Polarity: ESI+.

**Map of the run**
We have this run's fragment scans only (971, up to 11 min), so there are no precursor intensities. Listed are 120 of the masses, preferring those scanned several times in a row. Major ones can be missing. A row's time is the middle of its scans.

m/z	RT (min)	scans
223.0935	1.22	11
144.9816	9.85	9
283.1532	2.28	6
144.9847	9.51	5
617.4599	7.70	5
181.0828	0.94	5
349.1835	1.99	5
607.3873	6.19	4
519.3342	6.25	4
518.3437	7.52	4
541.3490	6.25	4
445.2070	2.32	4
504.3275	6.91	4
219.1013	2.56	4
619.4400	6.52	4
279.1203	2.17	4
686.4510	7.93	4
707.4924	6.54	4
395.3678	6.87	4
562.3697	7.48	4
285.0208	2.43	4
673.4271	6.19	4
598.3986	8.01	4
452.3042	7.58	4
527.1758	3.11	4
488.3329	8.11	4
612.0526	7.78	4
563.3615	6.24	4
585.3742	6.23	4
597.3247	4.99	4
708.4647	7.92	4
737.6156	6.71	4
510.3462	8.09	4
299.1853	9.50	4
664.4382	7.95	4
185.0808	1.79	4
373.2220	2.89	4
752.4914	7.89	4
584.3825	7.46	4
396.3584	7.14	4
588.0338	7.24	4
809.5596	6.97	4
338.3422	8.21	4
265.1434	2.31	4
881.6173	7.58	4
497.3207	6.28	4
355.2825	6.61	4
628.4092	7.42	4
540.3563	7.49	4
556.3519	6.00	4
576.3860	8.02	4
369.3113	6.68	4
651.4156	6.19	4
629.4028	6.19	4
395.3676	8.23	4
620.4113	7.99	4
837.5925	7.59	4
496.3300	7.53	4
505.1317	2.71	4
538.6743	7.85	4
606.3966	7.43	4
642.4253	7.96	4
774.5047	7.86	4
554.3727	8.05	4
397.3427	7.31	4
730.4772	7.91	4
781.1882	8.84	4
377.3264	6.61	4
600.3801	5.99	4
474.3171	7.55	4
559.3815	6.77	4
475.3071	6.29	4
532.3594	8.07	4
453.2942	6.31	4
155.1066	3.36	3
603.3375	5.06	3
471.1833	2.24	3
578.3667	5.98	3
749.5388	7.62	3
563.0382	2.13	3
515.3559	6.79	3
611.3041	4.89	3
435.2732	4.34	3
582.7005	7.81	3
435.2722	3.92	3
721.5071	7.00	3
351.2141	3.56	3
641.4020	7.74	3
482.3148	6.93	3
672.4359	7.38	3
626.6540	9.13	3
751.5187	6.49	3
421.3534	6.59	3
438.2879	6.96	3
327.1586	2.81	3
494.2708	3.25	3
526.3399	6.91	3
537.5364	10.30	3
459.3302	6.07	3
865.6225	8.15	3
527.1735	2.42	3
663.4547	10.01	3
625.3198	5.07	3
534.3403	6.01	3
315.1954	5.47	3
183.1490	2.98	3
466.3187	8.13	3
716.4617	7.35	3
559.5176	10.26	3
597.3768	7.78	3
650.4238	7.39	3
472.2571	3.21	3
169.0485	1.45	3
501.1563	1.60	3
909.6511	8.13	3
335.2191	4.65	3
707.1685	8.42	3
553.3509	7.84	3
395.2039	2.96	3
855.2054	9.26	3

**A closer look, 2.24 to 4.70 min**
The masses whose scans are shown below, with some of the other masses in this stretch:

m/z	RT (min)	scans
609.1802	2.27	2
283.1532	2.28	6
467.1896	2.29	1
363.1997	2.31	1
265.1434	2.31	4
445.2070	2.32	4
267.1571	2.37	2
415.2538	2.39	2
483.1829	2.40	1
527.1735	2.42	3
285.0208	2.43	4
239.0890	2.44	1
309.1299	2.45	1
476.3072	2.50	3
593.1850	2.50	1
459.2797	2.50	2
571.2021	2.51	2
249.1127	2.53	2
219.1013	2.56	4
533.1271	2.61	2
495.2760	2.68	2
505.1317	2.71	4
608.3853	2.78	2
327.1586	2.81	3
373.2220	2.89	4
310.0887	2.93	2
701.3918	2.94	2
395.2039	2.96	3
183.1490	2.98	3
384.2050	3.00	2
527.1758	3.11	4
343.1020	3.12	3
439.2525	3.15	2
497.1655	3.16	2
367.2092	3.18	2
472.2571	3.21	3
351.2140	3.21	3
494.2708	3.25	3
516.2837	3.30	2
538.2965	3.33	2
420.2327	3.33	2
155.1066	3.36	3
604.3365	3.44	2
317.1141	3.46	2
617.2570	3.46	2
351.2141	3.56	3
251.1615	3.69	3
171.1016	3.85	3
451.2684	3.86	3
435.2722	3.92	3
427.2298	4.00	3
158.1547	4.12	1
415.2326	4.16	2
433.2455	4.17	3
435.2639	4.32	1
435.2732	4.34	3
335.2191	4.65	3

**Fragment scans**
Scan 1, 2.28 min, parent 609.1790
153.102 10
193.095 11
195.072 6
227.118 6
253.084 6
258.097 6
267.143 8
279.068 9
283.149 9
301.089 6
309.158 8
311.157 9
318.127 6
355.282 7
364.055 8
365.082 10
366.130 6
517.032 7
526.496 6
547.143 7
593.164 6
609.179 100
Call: Tentative composition C26H34NaO15+. This spectrum alone may not be enough to confirm it.

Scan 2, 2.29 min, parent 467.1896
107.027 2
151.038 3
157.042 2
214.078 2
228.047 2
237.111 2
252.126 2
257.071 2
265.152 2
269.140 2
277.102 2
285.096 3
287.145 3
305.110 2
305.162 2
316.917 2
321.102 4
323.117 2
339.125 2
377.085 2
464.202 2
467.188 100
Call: Tentative composition C21H32NaO10+. This scan alone may not settle the call.

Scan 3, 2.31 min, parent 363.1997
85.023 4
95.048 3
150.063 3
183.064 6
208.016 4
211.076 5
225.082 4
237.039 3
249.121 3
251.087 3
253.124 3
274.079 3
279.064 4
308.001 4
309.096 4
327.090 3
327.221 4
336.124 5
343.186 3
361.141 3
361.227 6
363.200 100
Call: Tentative composition C15H32NaO8+. Another ion of the same compound would help confirm this.

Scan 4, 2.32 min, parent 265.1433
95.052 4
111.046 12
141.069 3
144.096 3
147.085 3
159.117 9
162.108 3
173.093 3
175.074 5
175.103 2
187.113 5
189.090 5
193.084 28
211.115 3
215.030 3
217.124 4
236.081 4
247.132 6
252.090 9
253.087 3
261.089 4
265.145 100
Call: Losses from the precursor: H2O to 247.132. Low-mass fragments fit 159.117 C12H15+. Formula: undetermined. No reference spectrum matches.

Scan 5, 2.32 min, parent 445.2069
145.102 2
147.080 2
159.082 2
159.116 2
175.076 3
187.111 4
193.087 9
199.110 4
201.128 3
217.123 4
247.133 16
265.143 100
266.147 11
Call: [M+H]+ of C21H32O10; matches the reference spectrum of CC(C=CC1(O)C2(C)COC1(C)CC(OC1OC(CO)C(O)C(O)C1O)C2)=CC(=O)O. No standard was run, so an isomer is possible.
Peak formulas, by exact mass:
- 265.143 = C15H21O4+
- 247.133 = C15H19O3+
- 187.111 = C13H15O+

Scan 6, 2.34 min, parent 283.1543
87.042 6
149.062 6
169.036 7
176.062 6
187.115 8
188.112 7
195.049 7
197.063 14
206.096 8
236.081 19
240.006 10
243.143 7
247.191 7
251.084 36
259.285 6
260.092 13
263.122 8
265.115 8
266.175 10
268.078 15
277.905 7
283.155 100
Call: The ion is C15H23O5+. This scan alone may not settle the call. Much of the strong signal is not assigned to this ion.

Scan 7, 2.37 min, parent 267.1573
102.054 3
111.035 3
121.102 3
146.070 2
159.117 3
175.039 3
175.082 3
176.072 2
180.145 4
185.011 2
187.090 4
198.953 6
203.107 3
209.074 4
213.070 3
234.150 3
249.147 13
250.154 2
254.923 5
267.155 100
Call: Tentative composition C13H24NaO4+. This scan alone may not settle the call.

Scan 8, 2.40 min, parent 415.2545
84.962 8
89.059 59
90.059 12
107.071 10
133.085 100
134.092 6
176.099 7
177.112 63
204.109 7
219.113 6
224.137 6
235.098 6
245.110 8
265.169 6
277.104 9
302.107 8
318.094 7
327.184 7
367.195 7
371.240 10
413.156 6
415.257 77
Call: Low-mass fragments fit 89.059 C4H9O2+. Often a marker: 89.059 (polyethylene glycol unit); isomers are possible. Formula: undetermined. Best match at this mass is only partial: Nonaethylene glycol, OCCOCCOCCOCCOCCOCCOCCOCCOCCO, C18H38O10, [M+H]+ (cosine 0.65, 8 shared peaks).

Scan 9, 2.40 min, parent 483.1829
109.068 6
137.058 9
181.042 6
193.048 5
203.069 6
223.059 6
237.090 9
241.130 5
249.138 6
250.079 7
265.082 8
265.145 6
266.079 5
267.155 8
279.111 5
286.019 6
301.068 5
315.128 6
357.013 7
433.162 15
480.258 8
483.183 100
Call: Tentative composition C21H32NaO11+. Another ion of the same compound would help confirm this.

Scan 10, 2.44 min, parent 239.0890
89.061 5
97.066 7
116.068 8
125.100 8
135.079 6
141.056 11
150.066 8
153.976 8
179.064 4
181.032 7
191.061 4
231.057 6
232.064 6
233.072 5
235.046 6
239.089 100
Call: Tentative composition C10H16NaO5+. This scan alone may not settle the call.

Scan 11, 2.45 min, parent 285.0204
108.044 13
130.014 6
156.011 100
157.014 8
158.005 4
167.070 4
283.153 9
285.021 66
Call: Tentatively Sulfachloropyridazine, Nc1ccc(S(=O)(=O)Nc2ccc(Cl)nn2)cc1 (C10H9ClN4O2S, [M+H]+). Confidence 0.54. Likely class: Benzene and substituted derivatives. This scan alone may not settle the call.
Peak formulas, by exact mass:
- 285.021 = precursor
- 156.011 = C6H6NO2S+
- 108.044 = C6H6NO+
Possible structures for C10H9ClN4O2S [M+H]+ (probability):
- Sulfachloropyridazine, Nc1ccc(S(=O)(=O)Nc2ccc(Cl)nn2)cc1 (0.54)
- Sulfaclozine, Nc1ccc(S(=O)(=O)Nc2cncc(Cl)n2)cc1 (0.30)
- sulfachlorpyrazine, Nc1ccc(S(=O)(=O)Nc2cnc(Cl)cn2)cc1 (0.05)
- other (0.11)

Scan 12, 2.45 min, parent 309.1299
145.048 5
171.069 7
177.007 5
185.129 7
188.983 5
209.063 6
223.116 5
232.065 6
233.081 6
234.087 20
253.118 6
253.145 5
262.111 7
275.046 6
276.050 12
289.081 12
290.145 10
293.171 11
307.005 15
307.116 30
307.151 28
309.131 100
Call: Tentative composition C14H22NaO6+. This scan alone may not settle the call.

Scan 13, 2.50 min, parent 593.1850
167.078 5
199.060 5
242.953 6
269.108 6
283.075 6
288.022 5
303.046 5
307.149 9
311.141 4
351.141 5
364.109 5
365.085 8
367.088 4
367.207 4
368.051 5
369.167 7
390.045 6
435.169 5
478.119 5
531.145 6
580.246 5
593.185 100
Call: Tentative composition C26H34NaO14+. Another ion of the same compound would help confirm this.

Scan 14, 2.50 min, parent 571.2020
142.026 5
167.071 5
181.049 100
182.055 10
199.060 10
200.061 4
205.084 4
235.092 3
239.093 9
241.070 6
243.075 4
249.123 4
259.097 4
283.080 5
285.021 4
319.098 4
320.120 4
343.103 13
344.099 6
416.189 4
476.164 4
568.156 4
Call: C26H35O14+; most likely C26H34O14 as [M+H]+. No structure assigned. This scan alone may not settle the call. Confidence 0.93.
Peak formulas, by exact mass:
- 343.103 = C15H19O9+
- 283.080 = C13H15O7+
- 241.070 = C11H13O6+
- 199.060 = C9H11O5+
- 181.049 = C9H9O4+

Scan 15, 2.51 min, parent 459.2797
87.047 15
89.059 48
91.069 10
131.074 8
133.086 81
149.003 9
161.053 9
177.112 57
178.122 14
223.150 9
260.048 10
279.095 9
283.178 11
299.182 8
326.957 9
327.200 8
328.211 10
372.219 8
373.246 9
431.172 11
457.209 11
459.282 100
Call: [M+H]+ of C20H42O11, probably decaethylene glycol, OCCOCCOCCOCCOCCOCCOCCOCCOCCOCCO. Confidence 0.82. Likely class: Organooxygen compounds.
Peak formulas, by exact mass:
- 459.282 = precursor
- 327.200 = C14H31O8+ (piece *OCCOCCOCCOCCOCCOCCOCCO)
- 177.112 = C8H17O4+ (piece *CCOCCOCCOCCO)
- 133.086 = C6H13O3+ (piece *CCOCCOCCO)
- 89.059 = C4H9O2+ (piece *CCOCCO)
Possible structures for C20H42O11 [M+H]+ (probability):
- decaethylene glycol, OCCOCCOCCOCCOCCOCCOCCOCCOCCOCCO (0.82)
- COC(COCCOCCOCCOCCOCCOCCOCCOCCO)OC (0.04)
- other (0.14)

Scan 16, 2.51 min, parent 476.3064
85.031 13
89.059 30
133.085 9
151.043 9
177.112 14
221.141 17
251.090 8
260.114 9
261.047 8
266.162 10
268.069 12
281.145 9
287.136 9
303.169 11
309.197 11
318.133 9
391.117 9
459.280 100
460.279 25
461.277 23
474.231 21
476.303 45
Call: Comes out with scan 15, and together they fit one molecule, C20H42O11, as [M+H]+ there and [M+NH4]+ here. [M+NH4]+ of C20H42O11, probably decaethylene glycol, OCCOCCOCCOCCOCCOCCOCCOCCOCCOCCO. This scan alone may not settle the call. Confidence 0.79.
Peak formulas, by exact mass:
- 476.303 = precursor
- 459.280 = C20H43O11+
- 251.090 = C13H15O5+
- 221.141 = C13H19NO2+•
- 177.112 = C8H17O4+ (piece *CCOCCOCCOCCO)
- 89.059 = C4H9O2+ (piece *CCOCCO)
Possible structures for C20H42O11 [M+NH4]+ (probability):
- decaethylene glycol, OCCOCCOCCOCCOCCOCCOCCOCCOCCOCCO (0.79)
- other (0.21)

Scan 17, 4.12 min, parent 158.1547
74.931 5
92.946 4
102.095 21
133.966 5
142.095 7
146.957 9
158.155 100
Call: The ion is C9H20NO+. This scan alone may not settle the call.

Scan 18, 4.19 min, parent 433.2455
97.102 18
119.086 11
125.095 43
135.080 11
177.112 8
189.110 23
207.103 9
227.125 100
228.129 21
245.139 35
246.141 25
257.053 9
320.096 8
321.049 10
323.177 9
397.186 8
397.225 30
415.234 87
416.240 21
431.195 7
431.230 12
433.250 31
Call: Tentative composition C21H37O9+. This scan alone may not settle the call.

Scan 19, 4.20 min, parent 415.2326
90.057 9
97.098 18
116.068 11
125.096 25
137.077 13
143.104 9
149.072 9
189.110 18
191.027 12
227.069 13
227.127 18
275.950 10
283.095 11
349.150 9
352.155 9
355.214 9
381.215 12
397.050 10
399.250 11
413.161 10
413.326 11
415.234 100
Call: Tentative composition C21H35O8+. This scan alone may not settle the call.

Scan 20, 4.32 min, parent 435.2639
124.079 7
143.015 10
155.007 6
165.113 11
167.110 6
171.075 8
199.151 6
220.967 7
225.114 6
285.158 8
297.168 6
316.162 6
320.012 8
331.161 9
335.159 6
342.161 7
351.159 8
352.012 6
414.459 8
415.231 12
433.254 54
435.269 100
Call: Low-mass fragments fit 171.075 C7H11N2O3+. Formula: undetermined. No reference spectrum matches.

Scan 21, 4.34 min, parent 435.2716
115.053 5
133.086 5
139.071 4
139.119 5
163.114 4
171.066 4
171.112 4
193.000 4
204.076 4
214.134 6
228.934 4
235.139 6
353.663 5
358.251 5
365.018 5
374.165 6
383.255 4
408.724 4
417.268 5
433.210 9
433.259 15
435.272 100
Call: Tentative composition C23H40NaO6+. This scan alone may not settle the call.

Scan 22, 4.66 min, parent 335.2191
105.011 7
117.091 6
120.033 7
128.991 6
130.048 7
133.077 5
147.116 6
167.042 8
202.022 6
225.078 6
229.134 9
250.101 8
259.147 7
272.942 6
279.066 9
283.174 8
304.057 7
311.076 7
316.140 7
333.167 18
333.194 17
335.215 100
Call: Low-mass fragments fit 117.091 C6H13O2+. Formula: undetermined. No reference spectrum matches.

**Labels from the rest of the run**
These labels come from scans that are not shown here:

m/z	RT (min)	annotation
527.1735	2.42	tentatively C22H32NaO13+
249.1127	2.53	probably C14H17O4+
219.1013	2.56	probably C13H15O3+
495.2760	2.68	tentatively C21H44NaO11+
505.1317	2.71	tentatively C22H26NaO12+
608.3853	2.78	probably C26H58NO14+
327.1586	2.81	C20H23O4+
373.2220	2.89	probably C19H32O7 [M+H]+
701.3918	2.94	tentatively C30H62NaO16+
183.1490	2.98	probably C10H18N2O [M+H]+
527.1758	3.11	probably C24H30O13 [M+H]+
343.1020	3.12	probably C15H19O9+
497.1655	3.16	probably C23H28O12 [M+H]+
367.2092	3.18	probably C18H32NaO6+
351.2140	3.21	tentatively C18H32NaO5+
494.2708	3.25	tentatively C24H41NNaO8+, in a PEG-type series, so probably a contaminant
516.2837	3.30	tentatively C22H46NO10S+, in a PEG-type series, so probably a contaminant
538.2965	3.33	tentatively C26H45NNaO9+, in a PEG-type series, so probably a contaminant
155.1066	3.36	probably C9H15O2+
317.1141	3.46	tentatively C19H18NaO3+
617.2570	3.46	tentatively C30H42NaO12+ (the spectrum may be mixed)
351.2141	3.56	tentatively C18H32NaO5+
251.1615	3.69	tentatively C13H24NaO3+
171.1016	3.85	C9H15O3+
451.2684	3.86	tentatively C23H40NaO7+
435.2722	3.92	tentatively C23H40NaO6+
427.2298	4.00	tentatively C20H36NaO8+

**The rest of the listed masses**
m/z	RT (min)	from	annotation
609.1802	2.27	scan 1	tentatively C26H34NaO15+
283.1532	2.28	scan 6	probably C15H23O5+ (the spectrum may be mixed)
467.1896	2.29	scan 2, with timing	probably [M+Na]+ of the molecule that gives 445.2070 (C21H32O10)
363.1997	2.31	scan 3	tentatively C15H32NaO8+
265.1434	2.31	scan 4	no label
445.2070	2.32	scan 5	putatively CC(C=CC1(O)C2(C)COC1(C)CC(OC1OC(CO)C(O)C(O)C1O)C2)=CC(=O)O or an isomer, C21H32O10 [M+H]+
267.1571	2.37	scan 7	tentatively C13H24NaO4+
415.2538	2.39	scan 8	no label
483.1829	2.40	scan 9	tentatively C21H32NaO11+
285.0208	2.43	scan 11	tentatively Sulfachloropyridazine, C10H9ClN4O2S [M+H]+, often an added standard
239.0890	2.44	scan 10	tentatively C10H16NaO5+
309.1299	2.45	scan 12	tentatively C14H22NaO6+
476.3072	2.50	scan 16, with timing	probably [M+NH4]+ of the molecule that gives 459.2797 (likely decaethylene glycol), usually a lab contaminant
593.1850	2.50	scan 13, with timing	probably [M+Na]+ of the molecule that gives 571.2021 (C26H34O14)
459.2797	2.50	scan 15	likely decaethylene glycol, C20H42O11 [M+H]+, usually a lab contaminant
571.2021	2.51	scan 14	probably C26H34O14 [M+H]+
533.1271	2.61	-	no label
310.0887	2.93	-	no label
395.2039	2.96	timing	probably [M+Na]+ of the molecule that gives 373.2220 (C19H32O7)
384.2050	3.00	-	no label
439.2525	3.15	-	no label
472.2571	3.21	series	probably a PEG-type polymer or detergent, in a series 44.026 Da apart in neutral mass
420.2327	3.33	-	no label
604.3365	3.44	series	probably a PEG-type polymer or detergent, in a series 44.026 Da apart in neutral mass
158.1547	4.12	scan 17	probably C9H20NO+
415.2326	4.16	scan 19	tentatively C21H35O8+
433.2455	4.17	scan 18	tentatively C21H37O9+
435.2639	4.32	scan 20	no label
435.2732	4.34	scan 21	tentatively C23H40NaO6+
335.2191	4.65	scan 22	no label

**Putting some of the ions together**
- At 2.32 min, 2 masses probably come from one molecule, putatively CC(C=CC1(O)C2(C)COC1(C)CC(OC1OC(CO)C(O)C(O)C1O)C2)=CC(=O)O or an isomer (C21H32O10): 445.2070 [M+H]+ and 467.1896 [M+Na]+.
- At 2.50 min, 2 masses probably come from one molecule, likely decaethylene glycol (C20H42O11), usually a lab contaminant: 459.2797 [M+H]+ and 476.3072 [M+NH4]+.
- At 2.51 min, 2 masses probably come from one molecule, C26H34O14: 571.2021 [M+H]+ and 593.1850 [M+Na]+.
- At 2.89 min, 2 masses probably come from one molecule, C19H32O7: 373.2220 [M+H]+ and 395.2039 [M+Na]+.